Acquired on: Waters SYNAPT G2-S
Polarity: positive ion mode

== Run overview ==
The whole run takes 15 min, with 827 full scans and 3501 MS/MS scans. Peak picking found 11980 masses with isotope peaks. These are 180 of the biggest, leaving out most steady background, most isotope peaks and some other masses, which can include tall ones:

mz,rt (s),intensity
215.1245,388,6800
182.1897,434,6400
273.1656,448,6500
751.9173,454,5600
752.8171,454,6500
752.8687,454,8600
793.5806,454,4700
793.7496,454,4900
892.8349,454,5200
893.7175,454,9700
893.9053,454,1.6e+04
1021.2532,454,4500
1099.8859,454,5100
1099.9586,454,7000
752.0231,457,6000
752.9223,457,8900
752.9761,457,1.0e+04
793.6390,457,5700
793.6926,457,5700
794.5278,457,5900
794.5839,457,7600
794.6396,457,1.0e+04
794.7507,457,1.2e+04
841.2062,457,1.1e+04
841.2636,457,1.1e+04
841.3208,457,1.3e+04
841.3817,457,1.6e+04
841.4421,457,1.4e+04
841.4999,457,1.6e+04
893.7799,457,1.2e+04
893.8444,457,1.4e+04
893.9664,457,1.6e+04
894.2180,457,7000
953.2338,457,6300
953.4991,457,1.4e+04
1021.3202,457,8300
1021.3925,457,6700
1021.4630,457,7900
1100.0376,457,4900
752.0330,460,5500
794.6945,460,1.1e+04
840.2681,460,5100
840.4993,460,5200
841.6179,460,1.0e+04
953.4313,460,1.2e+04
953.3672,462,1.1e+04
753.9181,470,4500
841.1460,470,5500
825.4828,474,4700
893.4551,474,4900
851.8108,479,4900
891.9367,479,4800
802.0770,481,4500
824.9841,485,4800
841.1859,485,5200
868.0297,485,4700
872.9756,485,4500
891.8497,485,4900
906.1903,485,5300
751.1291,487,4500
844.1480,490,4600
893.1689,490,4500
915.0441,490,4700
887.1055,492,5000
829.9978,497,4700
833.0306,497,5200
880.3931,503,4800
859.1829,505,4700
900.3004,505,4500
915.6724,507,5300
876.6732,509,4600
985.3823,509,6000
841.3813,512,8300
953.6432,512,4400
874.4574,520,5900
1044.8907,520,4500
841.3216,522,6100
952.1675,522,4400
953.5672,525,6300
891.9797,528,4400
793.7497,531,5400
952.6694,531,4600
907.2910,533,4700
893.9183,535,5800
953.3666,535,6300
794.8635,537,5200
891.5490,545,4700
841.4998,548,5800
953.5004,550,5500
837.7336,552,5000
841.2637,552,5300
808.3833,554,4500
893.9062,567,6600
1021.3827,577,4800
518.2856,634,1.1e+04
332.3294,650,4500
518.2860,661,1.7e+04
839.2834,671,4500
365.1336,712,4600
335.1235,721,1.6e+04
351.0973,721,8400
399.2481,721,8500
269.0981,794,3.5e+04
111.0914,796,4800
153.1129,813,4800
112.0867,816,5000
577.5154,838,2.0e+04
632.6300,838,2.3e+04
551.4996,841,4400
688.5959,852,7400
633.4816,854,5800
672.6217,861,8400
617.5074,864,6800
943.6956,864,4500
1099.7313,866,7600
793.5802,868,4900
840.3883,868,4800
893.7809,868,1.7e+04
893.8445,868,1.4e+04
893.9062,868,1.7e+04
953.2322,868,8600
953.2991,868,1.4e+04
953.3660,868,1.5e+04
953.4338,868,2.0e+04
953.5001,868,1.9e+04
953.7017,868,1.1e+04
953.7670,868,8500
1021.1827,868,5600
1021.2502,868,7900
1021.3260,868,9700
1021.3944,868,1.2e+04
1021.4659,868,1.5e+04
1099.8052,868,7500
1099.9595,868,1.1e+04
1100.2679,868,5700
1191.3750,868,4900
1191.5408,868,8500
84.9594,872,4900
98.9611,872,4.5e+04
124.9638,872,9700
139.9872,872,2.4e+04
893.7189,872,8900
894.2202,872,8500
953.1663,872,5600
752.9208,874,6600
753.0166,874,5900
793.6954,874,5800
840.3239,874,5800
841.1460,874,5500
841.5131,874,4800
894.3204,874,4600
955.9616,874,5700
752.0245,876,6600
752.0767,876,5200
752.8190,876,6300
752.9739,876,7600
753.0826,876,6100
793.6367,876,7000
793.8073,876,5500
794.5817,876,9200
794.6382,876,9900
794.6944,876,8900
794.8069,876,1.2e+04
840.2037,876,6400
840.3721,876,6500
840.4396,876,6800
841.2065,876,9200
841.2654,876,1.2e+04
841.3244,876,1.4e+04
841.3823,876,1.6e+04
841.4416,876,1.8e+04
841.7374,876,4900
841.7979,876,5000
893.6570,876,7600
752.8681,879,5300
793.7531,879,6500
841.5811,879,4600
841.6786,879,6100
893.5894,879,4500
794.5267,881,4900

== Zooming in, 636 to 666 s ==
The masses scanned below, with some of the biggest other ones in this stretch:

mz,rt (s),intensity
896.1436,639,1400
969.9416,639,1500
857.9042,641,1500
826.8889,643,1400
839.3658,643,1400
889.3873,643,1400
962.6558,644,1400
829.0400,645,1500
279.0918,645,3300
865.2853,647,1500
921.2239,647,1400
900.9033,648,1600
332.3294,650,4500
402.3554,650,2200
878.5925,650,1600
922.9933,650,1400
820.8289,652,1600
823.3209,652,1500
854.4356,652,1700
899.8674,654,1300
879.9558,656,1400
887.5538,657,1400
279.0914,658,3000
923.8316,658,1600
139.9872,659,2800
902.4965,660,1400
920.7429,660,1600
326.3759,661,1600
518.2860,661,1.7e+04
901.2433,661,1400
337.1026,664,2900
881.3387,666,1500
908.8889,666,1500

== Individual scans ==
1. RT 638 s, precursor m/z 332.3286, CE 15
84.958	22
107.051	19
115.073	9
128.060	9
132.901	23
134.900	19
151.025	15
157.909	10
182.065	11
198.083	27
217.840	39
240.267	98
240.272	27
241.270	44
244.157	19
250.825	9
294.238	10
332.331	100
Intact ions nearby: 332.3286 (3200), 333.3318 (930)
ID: Tentatively Benzyl-dimethyl-tetradecylammonium, CCCCCCCCCCCCCC[N+](C)(C)Cc1ccccc1 or a related isomer (C23H42N, [M]+). Some main peaks are unassigned, so the spectrum may be mixed.

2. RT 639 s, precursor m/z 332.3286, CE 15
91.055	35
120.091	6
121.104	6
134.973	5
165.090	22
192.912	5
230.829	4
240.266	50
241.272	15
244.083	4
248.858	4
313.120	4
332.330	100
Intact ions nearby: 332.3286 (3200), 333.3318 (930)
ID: Benzyl-dimethyl-tetradecylammonium, CCCCCCCCCCCCCC[N+](C)(C)Cc1ccccc1 or a close isomer (C23H42N, [M]+). Estimated probability 0.93. Likely class: Benzene and substituted derivatives. This scan alone may not settle the call.
Structure candidates, most likely first:
- 39% Benzyl-dimethyl-tetradecylammonium, CCCCCCCCCCCCCC[N+](C)(C)Cc1ccccc1 as [M]+
- 4% N-benzylhexadecan-1-amine, CCCCCCCCCCCCCCCCNCc1ccccc1 as [M+H]+
- 3% Piptamine(antibiotic), CCCCCCCCCCCCCCCN(C)Cc1ccccc1 as [M+H]+
- 54% not listed
Peak formulas, by exact mass:
- 332.330 = precursor
- 240.266 = C16H34N+ loss of C7H8
- 91.055 = C7H7+

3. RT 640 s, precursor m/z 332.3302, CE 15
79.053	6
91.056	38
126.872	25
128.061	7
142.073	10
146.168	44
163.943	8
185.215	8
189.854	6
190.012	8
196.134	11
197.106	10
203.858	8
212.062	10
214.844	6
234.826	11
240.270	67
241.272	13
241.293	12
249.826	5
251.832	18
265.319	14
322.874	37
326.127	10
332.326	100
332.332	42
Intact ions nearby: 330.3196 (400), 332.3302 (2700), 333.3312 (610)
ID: Benzyl-dimethyl-tetradecylammonium, CCCCCCCCCCCCCC[N+](C)(C)Cc1ccccc1 or a close isomer (C23H42N, [M]+). Some main peaks are unassigned, so the spectrum may be mixed.

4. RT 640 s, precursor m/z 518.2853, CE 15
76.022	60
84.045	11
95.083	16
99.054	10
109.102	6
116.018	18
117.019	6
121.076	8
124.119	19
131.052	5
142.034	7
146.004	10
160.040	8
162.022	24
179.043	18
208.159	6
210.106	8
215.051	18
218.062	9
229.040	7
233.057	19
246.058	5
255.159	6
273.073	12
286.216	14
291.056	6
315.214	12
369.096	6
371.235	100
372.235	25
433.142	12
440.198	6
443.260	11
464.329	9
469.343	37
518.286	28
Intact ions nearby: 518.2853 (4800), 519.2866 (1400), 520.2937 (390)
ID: Ion C24H44N3O7S+, likely [M+H]+ of C24H43N3O7S; structure open. This scan alone may not settle the call. Estimated probability 0.70.
Structure candidates for C24H43N3O7S [M+H]+, most likely first:
- 27% CCCCCCCCCCCCCC(=O)NC(CCC(=O)NC(CS)C(=O)NCC(=O)O)C(=O)O
- 73% not listed
Peak formulas, by exact mass:
- 518.286 = precursor
- 255.159 = C14H23O4+
- 218.062 = C12H12NOS+
- 179.043 = C8H7N2O3+
- 162.022 = C5H8NO3S+
- 142.034 = C2H8NO6+
- 131.052 = C6H11OS+
- 121.076 = C7H9N2+
- 116.018 = C4H6NOS+
- 109.102 = C8H13+
- 99.054 = C4H7N2O+
- 95.083 = C7H11+
- 84.045 = C4H6NO+
- 76.022 = C2H6NS+

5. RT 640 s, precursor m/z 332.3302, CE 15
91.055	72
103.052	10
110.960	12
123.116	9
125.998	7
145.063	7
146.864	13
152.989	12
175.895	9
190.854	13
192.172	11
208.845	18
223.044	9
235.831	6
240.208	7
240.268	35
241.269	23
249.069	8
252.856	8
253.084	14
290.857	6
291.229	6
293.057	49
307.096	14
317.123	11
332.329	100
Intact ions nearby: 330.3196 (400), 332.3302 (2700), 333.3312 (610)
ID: Tentatively Benzyl-dimethyl-tetradecylammonium, CCCCCCCCCCCCCC[N+](C)(C)Cc1ccccc1 or a related isomer (C23H42N, [M]+).

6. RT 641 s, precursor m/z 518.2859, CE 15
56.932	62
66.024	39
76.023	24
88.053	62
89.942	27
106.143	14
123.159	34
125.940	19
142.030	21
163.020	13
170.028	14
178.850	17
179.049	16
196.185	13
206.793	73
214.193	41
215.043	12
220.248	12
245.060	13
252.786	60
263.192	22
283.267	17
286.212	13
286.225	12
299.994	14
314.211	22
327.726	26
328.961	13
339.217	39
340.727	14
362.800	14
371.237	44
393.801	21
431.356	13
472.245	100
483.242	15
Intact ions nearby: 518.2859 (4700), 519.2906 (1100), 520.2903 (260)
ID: Ion formula probably C24H44N3O7S+. This scan alone may not settle the call.

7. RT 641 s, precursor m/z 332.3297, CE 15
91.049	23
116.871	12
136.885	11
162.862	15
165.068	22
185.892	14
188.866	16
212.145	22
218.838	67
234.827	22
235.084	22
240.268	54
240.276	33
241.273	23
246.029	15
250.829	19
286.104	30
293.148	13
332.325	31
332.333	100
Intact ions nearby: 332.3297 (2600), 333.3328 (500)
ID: Ion formula probably C23H42N+. Some main peaks are unassigned, so the spectrum may be mixed.

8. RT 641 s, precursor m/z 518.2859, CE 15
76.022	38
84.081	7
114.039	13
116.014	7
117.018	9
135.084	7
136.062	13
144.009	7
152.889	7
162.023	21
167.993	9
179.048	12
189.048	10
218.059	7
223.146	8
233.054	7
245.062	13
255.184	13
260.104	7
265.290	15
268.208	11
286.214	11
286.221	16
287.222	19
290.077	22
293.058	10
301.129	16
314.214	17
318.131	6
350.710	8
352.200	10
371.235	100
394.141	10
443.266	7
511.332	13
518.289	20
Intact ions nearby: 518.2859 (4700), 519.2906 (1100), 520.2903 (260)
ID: Ion C24H44N3O7S+, likely [M+H]+ of C24H43N3O7S; structure open. This scan alone may not settle the call. Estimated probability 0.70.
Structure candidates for C24H43N3O7S [M+H]+, most likely first:
- 27% CCCCCCCCCCCCCC(=O)NC(CCC(=O)NC(CS)C(=O)NCC(=O)O)C(=O)O
- 73% not listed
Peak formulas, by exact mass:
- 518.289 = precursor
- 314.214 = C17H32NO2S+
- 290.077 = C10H16N3O5S+
- 287.222 = C16H31O4+
- 286.221 = C16H32NOS+
- 265.290 = C19H37+
- 255.184 = C17H23N2+
- 233.054 = C11H9N2O4+
- 135.084 = C6H15OS+
- 117.018 = C4H5O4+
- 114.039 = C5H8NS+
- 84.081 = C5H10N+
- 76.022 = C2H6NS+

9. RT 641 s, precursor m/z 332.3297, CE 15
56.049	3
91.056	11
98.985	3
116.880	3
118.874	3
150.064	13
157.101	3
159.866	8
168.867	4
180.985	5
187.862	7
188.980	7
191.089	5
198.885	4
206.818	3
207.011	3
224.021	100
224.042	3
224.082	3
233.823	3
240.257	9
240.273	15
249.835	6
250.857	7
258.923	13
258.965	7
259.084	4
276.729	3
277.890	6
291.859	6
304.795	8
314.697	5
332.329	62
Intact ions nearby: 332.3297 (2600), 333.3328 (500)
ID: Ion formula probably C23H42N+. Some main peaks are unassigned, so the spectrum may be mixed.

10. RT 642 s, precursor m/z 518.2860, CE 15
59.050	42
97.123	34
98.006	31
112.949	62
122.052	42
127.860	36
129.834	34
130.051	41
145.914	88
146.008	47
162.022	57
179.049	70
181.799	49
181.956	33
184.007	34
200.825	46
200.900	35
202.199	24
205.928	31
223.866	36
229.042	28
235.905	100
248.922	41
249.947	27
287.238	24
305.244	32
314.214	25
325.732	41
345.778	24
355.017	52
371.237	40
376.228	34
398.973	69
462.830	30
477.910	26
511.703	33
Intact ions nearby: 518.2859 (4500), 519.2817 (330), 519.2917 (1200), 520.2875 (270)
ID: Ion formula probably C24H44N3O7S+. This scan alone may not settle the call. Some main peaks are unassigned, so the spectrum may be mixed.

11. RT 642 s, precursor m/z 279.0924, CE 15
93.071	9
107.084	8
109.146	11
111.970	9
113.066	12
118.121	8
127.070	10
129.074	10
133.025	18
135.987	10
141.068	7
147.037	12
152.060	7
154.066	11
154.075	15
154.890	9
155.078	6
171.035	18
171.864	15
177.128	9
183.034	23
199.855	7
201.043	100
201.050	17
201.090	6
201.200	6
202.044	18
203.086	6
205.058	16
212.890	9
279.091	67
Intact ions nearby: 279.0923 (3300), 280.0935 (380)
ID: Ion formula probably C18H16OP+. Some main peaks are unassigned, so the spectrum may be mixed.

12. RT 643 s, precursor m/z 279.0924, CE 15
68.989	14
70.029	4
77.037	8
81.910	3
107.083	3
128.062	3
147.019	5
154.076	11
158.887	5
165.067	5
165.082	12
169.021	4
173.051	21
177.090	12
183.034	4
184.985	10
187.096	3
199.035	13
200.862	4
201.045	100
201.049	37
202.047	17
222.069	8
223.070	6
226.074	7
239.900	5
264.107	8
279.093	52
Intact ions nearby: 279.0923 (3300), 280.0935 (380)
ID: [M+H]+ of C18H15OP; best candidate, uncertain: Triphenylphosphine oxide, O=P(c1ccccc1)(c1ccccc1)c1ccccc1. Estimated probability 0.61. Likely class: Benzene and substituted derivatives.
Structure candidates for C18H15OP [M+H]+, most likely first:
- 61% Triphenylphosphine oxide, O=P(c1ccccc1)(c1ccccc1)c1ccccc1
- 39% not listed
Peak formulas, by exact mass:
- 279.093 = precursor
- 201.045 = C12H10OP+ loss of C6H6

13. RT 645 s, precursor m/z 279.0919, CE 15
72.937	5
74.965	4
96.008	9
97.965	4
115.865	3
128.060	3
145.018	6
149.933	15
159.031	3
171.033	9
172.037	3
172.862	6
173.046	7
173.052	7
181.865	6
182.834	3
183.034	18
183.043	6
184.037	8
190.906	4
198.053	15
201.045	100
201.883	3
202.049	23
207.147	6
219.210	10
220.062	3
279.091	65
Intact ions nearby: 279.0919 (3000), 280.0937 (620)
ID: Triphenylphosphine oxide, O=P(c1ccccc1)(c1ccccc1)c1ccccc1; C18H15OP, [M+H]+. No standard was run. Estimated probability 1.00. Likely class: Benzene and substituted derivatives.
Structure candidates for C18H15OP [M+H]+, most likely first:
- 100% Triphenylphosphine oxide, O=P(c1ccccc1)(c1ccccc1)c1ccccc1
- 0% not listed
Peak formulas, by exact mass:
- 279.091 = precursor
- 201.045 = C12H10OP+ from *P(=O)(c1ccccc1)c1ccccc1

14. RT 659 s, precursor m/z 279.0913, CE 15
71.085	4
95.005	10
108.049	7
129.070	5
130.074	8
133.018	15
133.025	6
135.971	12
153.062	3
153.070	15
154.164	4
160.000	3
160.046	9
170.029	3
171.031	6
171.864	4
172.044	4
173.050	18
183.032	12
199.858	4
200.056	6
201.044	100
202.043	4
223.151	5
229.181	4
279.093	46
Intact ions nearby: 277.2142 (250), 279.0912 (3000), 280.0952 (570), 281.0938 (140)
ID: Triphenylphosphine oxide, O=P(c1ccccc1)(c1ccccc1)c1ccccc1; C18H15OP, [M+H]+. No standard was run. Estimated probability 1.00. Likely class: Benzene and substituted derivatives.
Structure candidates for C18H15OP [M+H]+, most likely first:
- 100% Triphenylphosphine oxide, O=P(c1ccccc1)(c1ccccc1)c1ccccc1
- 0% not listed
Peak formulas, by exact mass:
- 279.093 = precursor
- 201.044 = C12H10OP+ from *P(=O)(c1ccccc1)c1ccccc1

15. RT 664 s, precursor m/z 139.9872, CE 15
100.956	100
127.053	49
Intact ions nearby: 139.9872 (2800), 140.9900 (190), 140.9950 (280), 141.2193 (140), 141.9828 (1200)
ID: Reads as inorganic or metal-containing ion. This scan alone may not settle the call. Estimated probability 0.78.

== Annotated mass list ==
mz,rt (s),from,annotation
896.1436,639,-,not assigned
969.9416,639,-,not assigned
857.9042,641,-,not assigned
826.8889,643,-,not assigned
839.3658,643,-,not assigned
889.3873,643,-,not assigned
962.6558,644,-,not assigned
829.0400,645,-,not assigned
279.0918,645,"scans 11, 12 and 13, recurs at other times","Triphenylphosphine oxide, C18H15OP [M+H]+, usually a lab contaminant (perhaps background, or a peak's tail)"
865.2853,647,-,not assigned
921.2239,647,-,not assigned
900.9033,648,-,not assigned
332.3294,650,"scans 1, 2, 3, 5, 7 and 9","likely Benzyl-dimethyl-tetradecylammonium or an isomer, C23H42N [M]+, usually a lab contaminant"
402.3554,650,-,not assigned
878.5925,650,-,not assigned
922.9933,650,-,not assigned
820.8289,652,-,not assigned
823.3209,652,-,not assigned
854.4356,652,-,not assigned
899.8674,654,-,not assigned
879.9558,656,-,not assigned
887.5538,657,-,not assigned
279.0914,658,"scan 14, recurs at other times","Triphenylphosphine oxide, C18H15OP [M+H]+, usually a lab contaminant (perhaps background, or a peak's tail)"
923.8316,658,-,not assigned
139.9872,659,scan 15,probably an inorganic or metal-containing ion
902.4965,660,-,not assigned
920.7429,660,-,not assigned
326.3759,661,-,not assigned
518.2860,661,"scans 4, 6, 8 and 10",probably C24H43N3O7S [M+H]+
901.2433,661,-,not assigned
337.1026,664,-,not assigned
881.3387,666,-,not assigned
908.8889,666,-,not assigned